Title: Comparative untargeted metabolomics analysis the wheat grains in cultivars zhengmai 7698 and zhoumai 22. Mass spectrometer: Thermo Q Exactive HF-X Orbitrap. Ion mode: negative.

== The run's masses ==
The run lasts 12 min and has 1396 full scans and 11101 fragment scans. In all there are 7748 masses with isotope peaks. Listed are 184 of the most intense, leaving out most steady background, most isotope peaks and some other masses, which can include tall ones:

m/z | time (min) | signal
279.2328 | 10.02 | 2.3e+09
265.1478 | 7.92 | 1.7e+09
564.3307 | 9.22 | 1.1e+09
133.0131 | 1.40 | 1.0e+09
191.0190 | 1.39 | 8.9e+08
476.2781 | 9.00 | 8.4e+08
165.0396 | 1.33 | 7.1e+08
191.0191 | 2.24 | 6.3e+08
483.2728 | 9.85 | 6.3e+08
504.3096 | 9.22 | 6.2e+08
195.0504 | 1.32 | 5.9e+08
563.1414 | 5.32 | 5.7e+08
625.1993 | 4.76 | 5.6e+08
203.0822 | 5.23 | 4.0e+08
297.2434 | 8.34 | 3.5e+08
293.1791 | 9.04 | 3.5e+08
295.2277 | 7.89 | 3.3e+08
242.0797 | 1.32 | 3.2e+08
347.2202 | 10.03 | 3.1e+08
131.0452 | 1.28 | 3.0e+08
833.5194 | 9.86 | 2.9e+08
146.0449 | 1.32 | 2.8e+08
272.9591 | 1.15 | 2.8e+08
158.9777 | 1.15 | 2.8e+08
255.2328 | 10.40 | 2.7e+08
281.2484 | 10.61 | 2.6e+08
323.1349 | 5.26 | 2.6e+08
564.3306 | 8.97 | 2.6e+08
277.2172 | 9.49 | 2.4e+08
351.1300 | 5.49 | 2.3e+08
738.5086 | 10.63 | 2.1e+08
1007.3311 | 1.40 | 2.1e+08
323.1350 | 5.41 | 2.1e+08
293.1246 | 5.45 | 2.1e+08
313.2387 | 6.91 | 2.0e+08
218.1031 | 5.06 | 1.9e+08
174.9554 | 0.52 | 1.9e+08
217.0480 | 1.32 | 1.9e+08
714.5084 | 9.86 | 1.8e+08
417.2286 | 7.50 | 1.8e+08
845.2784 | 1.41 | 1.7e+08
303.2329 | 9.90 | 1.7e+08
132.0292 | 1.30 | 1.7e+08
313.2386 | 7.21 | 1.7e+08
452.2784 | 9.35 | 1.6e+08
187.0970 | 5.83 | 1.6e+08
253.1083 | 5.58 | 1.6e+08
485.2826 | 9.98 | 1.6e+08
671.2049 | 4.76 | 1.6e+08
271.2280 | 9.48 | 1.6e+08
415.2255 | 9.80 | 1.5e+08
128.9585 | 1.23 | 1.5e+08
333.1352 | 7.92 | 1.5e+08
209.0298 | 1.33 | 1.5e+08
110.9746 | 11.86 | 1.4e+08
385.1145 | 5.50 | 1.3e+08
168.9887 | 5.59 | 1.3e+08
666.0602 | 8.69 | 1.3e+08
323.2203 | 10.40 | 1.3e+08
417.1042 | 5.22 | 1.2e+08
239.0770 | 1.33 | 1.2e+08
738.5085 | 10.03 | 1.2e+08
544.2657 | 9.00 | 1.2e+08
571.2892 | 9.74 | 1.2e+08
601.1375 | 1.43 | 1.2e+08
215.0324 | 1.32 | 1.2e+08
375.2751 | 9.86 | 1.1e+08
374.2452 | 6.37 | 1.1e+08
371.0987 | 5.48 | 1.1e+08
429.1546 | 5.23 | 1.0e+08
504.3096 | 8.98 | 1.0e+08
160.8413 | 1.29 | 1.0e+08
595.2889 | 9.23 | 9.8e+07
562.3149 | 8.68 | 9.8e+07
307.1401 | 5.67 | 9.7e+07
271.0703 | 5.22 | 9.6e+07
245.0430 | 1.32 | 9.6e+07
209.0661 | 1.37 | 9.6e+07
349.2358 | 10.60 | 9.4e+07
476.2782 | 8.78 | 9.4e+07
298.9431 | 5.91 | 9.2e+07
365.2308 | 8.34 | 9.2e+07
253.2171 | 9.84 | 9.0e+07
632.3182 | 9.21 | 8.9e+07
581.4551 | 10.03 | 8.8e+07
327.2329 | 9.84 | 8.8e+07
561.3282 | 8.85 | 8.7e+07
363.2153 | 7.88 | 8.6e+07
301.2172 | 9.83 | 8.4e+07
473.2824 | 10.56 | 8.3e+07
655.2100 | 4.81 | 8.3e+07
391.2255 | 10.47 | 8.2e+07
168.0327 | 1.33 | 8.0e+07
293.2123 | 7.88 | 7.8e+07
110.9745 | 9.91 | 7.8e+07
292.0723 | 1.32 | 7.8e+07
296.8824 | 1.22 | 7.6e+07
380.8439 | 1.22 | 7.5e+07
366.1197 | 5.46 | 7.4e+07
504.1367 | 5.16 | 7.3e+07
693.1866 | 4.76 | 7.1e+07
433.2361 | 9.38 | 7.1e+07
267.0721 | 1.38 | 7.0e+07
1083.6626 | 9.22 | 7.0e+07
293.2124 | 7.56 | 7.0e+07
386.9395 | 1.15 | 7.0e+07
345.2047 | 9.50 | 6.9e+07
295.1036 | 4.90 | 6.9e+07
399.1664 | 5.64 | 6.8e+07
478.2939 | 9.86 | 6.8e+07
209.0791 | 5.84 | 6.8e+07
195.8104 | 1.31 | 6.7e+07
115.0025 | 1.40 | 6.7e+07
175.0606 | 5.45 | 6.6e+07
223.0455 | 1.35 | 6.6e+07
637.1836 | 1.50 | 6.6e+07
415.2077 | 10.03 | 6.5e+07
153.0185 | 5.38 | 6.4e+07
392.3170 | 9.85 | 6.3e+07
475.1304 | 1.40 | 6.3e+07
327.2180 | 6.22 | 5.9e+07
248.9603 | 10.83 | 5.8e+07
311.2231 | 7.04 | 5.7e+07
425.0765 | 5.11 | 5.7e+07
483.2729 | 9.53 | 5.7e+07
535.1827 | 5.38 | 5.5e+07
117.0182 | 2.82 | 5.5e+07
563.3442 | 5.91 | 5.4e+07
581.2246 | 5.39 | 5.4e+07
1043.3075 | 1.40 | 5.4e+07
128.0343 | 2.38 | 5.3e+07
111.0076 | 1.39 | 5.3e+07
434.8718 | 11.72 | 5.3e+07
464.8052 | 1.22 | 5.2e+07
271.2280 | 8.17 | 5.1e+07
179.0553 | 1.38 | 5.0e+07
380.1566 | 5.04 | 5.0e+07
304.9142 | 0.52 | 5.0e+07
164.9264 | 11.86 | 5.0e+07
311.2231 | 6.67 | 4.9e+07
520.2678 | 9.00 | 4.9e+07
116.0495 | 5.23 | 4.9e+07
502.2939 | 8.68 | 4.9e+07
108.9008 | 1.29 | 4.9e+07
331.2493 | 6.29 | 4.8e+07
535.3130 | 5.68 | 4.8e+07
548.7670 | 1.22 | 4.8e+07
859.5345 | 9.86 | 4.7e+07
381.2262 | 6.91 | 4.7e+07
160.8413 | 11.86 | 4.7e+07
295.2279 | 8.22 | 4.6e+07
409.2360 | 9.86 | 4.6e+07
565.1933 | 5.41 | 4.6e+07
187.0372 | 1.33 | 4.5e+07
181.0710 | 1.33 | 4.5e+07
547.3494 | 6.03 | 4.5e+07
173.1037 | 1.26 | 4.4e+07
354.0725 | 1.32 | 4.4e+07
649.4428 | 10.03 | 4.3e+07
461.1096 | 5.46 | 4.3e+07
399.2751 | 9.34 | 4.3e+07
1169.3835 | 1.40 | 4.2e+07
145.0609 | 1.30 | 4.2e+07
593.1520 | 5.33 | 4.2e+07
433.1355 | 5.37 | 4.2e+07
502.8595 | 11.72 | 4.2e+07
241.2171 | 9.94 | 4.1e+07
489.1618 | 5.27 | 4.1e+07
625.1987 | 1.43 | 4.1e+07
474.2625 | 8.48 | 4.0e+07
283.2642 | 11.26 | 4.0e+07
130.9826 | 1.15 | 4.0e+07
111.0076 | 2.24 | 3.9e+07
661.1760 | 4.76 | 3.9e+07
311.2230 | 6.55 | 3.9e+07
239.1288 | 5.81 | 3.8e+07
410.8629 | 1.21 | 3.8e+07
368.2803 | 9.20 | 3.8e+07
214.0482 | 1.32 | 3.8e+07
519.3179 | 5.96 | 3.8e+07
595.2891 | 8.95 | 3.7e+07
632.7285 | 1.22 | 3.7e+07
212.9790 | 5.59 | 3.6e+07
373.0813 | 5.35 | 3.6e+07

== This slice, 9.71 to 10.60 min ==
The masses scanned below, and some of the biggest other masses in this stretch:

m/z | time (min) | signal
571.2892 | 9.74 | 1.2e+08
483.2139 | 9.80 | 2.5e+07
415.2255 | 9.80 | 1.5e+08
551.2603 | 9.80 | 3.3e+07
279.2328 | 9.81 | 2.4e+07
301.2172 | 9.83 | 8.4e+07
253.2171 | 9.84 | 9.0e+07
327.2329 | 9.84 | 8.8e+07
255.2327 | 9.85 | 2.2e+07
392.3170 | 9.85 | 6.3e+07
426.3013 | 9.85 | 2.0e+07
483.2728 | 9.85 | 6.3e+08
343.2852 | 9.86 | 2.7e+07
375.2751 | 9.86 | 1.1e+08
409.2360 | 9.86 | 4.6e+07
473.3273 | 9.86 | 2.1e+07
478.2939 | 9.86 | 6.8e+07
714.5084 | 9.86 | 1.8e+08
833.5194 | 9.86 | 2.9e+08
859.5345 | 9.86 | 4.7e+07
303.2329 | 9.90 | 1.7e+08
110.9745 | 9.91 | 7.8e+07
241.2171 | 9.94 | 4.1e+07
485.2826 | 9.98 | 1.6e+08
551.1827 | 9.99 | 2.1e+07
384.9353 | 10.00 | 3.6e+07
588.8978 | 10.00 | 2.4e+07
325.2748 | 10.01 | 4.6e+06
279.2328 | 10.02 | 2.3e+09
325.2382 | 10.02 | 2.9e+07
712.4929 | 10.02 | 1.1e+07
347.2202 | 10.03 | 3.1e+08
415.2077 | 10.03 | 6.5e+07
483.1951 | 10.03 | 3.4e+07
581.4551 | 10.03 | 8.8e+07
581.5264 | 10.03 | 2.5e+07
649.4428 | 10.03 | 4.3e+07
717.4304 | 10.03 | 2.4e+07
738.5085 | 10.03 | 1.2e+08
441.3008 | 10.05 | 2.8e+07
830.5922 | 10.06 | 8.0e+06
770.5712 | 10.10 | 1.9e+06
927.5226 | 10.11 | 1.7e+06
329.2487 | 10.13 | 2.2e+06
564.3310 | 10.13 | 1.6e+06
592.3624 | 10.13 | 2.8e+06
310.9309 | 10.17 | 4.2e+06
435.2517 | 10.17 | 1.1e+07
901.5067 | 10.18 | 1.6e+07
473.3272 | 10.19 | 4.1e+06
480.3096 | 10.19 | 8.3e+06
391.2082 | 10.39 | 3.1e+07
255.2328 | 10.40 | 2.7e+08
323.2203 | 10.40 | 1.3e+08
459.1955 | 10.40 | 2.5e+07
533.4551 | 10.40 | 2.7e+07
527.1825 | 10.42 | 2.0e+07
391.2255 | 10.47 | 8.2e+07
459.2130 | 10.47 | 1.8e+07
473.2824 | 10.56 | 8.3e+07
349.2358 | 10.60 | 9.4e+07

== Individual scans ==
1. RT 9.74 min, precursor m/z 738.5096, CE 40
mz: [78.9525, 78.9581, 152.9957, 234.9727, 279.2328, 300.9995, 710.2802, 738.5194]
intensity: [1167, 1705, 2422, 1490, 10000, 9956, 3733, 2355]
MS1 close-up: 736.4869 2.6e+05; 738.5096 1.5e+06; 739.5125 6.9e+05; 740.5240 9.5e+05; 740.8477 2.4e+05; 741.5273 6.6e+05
Best ion formula, uncertain: C41H73NO8P-. A better scan would help confirm this.

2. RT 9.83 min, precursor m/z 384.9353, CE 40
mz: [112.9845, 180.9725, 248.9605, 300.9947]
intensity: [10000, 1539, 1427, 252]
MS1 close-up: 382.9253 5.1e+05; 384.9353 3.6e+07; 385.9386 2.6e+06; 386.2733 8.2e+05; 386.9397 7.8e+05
Likely salt cluster ion: C6O6F9Na2-. (p = 0.96)

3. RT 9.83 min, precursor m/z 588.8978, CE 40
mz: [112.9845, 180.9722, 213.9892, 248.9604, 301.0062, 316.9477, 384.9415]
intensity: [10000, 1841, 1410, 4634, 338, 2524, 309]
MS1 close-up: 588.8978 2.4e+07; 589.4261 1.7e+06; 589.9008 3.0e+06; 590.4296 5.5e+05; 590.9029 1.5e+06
Likely inorganic or metal-containing ion. (p = 0.80)

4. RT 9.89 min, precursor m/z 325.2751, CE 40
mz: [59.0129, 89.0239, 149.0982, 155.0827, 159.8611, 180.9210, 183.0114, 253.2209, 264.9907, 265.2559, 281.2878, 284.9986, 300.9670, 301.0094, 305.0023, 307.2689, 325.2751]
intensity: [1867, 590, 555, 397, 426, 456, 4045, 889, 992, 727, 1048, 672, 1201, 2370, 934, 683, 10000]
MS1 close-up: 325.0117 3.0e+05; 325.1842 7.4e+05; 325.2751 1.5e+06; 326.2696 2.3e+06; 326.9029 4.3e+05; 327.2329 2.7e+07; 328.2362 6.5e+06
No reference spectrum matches. Formula: undetermined.

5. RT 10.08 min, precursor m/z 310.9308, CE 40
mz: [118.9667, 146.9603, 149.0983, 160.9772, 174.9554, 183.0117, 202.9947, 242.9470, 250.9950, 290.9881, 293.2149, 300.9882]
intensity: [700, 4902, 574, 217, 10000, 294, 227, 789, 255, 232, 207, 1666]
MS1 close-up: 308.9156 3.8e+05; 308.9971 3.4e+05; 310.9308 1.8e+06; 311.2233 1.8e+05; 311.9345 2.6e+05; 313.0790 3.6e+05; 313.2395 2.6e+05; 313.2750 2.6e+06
Likely inorganic or metal-containing ion. (p = 0.80)

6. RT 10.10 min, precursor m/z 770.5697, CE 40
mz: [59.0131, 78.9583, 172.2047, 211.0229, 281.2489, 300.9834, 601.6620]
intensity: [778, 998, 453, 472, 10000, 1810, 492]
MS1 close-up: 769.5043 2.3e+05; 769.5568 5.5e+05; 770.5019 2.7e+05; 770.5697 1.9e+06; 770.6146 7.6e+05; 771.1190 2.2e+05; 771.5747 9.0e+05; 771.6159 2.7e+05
Best ion formula, uncertain: C43H81NO8P-.

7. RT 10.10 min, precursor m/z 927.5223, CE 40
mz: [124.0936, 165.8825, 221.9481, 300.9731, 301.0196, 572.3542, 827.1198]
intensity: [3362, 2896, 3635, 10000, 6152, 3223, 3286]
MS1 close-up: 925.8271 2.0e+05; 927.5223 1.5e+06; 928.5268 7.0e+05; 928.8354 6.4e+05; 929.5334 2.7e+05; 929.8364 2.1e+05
Tentatively the lipid PI 36:3 (C45H81O13P, [M-H+HCOONa]-). Another ion of the same compound would help confirm this. (p = 0.66).
Peaks:
- 572.3542 = C30H52O10-•
- 300.9731 = C10H6O9P-

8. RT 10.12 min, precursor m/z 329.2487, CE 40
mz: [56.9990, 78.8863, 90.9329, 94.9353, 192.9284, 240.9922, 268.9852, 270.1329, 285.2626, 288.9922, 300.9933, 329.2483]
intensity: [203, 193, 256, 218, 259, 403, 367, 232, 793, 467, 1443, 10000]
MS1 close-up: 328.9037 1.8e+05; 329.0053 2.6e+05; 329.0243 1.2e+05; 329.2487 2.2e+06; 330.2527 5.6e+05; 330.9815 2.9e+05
Best ion formula, uncertain: C22H33O2-. A better scan would help confirm this.

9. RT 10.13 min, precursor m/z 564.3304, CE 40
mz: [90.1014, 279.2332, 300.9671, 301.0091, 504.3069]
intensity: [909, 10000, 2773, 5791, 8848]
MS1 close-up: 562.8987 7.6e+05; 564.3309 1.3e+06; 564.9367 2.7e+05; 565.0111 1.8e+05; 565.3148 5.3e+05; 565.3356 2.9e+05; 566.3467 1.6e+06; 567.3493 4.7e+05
Best ion formula, uncertain: C27H51NO9P-.

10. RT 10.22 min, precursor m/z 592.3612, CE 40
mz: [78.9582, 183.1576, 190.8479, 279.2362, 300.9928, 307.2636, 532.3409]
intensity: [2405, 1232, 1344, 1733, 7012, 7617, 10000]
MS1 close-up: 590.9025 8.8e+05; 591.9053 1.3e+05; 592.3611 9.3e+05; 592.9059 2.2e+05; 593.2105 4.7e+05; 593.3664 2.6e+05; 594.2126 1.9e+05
LPC 20:2, C28H54NO7P, [M+HCOO]-; lysophosphatidylcholine by its class-specific fragments.
Peaks:
- 78.9582 = O3P-

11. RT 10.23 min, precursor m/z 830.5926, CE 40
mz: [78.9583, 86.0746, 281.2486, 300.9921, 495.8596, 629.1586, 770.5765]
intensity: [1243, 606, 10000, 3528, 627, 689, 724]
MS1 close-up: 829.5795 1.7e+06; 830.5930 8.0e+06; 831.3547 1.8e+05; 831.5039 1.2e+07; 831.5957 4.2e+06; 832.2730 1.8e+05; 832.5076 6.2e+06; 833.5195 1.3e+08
Best ion formula, uncertain: C45H85NO10P-. A better scan would help confirm this.

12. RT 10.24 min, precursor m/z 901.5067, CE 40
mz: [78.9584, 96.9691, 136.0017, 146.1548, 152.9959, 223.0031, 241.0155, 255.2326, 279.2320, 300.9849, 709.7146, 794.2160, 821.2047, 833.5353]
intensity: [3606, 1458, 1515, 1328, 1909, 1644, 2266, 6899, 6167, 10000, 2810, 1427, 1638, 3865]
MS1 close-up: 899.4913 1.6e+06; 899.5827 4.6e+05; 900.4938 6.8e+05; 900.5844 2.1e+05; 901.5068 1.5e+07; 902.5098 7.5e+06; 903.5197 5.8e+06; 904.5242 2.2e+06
Best ion formula, uncertain: C44H79NaO15P-. Another ion of the same compound would help confirm this.

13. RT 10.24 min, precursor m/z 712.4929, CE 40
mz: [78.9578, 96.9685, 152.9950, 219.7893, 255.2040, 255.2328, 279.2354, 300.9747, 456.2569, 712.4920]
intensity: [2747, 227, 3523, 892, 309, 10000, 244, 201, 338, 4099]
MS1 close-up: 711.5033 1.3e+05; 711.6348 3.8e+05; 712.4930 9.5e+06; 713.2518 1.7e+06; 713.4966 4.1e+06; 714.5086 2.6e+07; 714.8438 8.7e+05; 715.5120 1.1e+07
Ion C39H71NO8P-, likely [M-H]- of C39H72NO8P; structure open.

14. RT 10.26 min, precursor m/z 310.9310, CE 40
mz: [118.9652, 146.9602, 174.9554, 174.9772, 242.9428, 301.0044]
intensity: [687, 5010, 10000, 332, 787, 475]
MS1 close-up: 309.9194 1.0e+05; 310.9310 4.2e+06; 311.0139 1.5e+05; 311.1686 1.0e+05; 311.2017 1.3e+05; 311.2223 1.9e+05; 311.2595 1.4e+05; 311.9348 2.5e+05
Likely inorganic or metal-containing ion. (p = 0.80)

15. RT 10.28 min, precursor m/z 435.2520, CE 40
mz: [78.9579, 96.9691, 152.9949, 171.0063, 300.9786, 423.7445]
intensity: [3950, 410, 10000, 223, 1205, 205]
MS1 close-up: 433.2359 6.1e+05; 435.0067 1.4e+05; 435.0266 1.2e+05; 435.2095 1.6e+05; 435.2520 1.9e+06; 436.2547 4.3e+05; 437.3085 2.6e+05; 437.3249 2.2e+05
Ion C21H40O7P-, likely [M-H]- of C21H41O7P; structure open. (p = 0.99).
Peaks:
- 152.9949 = C3H6O5P-
- 96.9691 = H2O4P-
- 78.9579 = O3P-

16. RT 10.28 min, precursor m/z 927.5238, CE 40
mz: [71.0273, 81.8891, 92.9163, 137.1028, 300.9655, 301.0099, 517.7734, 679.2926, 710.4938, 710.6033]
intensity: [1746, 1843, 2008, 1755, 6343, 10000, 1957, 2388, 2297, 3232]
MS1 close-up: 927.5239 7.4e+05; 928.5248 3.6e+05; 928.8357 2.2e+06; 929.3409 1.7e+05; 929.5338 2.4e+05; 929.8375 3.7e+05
Tentatively the lipid PI 37:6 (C46H77O13P, [M+CH3COO]-).

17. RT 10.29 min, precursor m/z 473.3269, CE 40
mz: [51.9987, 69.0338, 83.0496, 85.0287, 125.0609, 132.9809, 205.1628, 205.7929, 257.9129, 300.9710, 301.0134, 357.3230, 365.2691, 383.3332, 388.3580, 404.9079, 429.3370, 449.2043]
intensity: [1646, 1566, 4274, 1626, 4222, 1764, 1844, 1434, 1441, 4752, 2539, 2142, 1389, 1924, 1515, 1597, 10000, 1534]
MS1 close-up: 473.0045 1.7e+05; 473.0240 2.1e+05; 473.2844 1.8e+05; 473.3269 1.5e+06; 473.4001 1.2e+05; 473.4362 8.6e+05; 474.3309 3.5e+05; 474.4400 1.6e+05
Best ion formula, uncertain: C29H45O5-. A better scan would help confirm this. The spectrum may be mixed.

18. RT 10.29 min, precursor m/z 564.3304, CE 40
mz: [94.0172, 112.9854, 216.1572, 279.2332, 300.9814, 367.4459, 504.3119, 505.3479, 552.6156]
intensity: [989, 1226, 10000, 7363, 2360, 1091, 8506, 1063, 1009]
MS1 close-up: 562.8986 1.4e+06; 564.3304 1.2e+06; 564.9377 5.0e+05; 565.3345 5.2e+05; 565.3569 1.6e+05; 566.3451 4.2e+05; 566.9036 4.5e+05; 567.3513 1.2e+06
Best ion formula, uncertain: C27H51NO9P-. Much of the strong signal is not assigned to this ion.

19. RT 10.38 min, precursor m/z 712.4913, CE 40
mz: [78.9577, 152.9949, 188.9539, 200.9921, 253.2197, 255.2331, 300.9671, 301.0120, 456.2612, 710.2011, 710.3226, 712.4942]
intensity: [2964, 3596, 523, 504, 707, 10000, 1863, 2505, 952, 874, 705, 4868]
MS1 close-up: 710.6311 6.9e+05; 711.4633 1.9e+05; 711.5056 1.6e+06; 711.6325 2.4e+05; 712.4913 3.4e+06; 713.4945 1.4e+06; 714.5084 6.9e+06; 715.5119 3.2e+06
Ion C39H71NO8P-, likely [M-H]- of C39H72NO8P; structure open.

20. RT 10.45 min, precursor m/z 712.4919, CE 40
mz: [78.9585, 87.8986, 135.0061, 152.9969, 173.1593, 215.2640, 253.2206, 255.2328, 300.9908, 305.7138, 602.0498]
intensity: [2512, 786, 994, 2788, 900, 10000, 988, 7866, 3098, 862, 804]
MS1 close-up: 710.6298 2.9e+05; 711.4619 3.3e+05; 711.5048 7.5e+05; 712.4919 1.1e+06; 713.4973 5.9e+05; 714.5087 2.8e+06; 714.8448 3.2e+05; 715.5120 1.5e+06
Best ion formula, uncertain: C39H71NO8P-.

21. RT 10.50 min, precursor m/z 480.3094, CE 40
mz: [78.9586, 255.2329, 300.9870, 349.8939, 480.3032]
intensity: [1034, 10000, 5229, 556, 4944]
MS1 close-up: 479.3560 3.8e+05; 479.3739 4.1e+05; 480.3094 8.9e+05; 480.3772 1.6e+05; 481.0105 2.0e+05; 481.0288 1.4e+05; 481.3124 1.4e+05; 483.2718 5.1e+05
Best ion formula, uncertain: C23H47NO7P-.

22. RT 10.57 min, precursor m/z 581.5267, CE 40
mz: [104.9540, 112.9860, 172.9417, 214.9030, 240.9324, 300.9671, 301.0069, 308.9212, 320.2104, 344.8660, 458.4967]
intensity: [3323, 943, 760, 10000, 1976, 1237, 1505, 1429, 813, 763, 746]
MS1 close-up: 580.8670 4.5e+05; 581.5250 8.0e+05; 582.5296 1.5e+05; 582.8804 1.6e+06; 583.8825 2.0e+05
Likely inorganic or metal-containing ion. (p = 0.65)

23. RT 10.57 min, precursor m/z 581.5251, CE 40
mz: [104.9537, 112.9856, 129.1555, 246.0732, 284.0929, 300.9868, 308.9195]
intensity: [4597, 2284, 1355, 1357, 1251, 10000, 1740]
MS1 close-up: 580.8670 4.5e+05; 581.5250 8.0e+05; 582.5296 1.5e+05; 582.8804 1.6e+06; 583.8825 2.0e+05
Likely inorganic or metal-containing ion. (p = 0.80)

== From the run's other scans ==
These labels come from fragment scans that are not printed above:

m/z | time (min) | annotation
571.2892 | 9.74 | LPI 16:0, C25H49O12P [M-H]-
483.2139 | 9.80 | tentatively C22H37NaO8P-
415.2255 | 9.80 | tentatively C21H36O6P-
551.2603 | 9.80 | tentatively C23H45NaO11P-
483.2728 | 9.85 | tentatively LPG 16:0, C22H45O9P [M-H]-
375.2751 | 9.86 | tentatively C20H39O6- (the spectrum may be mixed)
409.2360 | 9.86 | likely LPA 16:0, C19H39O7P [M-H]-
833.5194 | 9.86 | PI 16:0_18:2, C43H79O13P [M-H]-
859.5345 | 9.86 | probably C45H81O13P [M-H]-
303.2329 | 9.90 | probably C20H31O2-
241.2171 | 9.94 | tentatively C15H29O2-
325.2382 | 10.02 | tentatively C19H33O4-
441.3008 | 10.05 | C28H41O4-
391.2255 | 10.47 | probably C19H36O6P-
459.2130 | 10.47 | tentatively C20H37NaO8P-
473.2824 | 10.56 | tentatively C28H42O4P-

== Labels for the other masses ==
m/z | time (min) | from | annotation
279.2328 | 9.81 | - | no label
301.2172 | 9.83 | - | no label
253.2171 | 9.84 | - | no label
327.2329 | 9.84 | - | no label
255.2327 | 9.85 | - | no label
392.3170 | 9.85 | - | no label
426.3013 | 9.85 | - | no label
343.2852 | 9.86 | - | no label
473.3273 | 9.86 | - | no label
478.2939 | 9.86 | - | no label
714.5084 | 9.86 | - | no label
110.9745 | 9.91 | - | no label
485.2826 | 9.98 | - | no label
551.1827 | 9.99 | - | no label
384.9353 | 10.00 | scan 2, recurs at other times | probably a salt cluster ion (perhaps background, or a peak's tail)
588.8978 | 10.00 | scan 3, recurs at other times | probably an inorganic or metal-containing ion (perhaps background, or a peak's tail)
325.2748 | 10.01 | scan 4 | no label
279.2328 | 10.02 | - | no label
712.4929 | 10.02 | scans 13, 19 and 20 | probably C39H72NO8P [M-H]-
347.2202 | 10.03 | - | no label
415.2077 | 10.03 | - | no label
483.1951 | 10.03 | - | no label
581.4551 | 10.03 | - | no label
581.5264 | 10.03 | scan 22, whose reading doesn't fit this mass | no label
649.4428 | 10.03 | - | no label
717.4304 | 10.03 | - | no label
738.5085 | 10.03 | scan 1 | tentatively C41H73NO8P-
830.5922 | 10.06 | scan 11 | tentatively C45H85NO10P-
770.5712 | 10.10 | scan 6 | tentatively C43H81NO8P-
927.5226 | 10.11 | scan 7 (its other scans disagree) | tentatively PI 36:3, C45H81O13P [M-H+HCOONa]-
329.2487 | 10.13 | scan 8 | tentatively C22H33O2-
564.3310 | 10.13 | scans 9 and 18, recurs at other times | tentatively C27H51NO9P- (perhaps background, or a peak's tail)
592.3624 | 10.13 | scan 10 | LPC 20:2, C28H54NO7P [M+HCOO]-
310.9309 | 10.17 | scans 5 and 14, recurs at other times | probably an inorganic or metal-containing ion (perhaps background, or a peak's tail)
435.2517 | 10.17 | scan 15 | probably C21H41O7P [M-H]-
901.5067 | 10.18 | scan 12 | tentatively C44H79NaO15P-
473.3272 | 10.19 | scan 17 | tentatively C29H45O5- (the spectrum may be mixed)
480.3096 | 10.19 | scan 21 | tentatively C23H47NO7P-
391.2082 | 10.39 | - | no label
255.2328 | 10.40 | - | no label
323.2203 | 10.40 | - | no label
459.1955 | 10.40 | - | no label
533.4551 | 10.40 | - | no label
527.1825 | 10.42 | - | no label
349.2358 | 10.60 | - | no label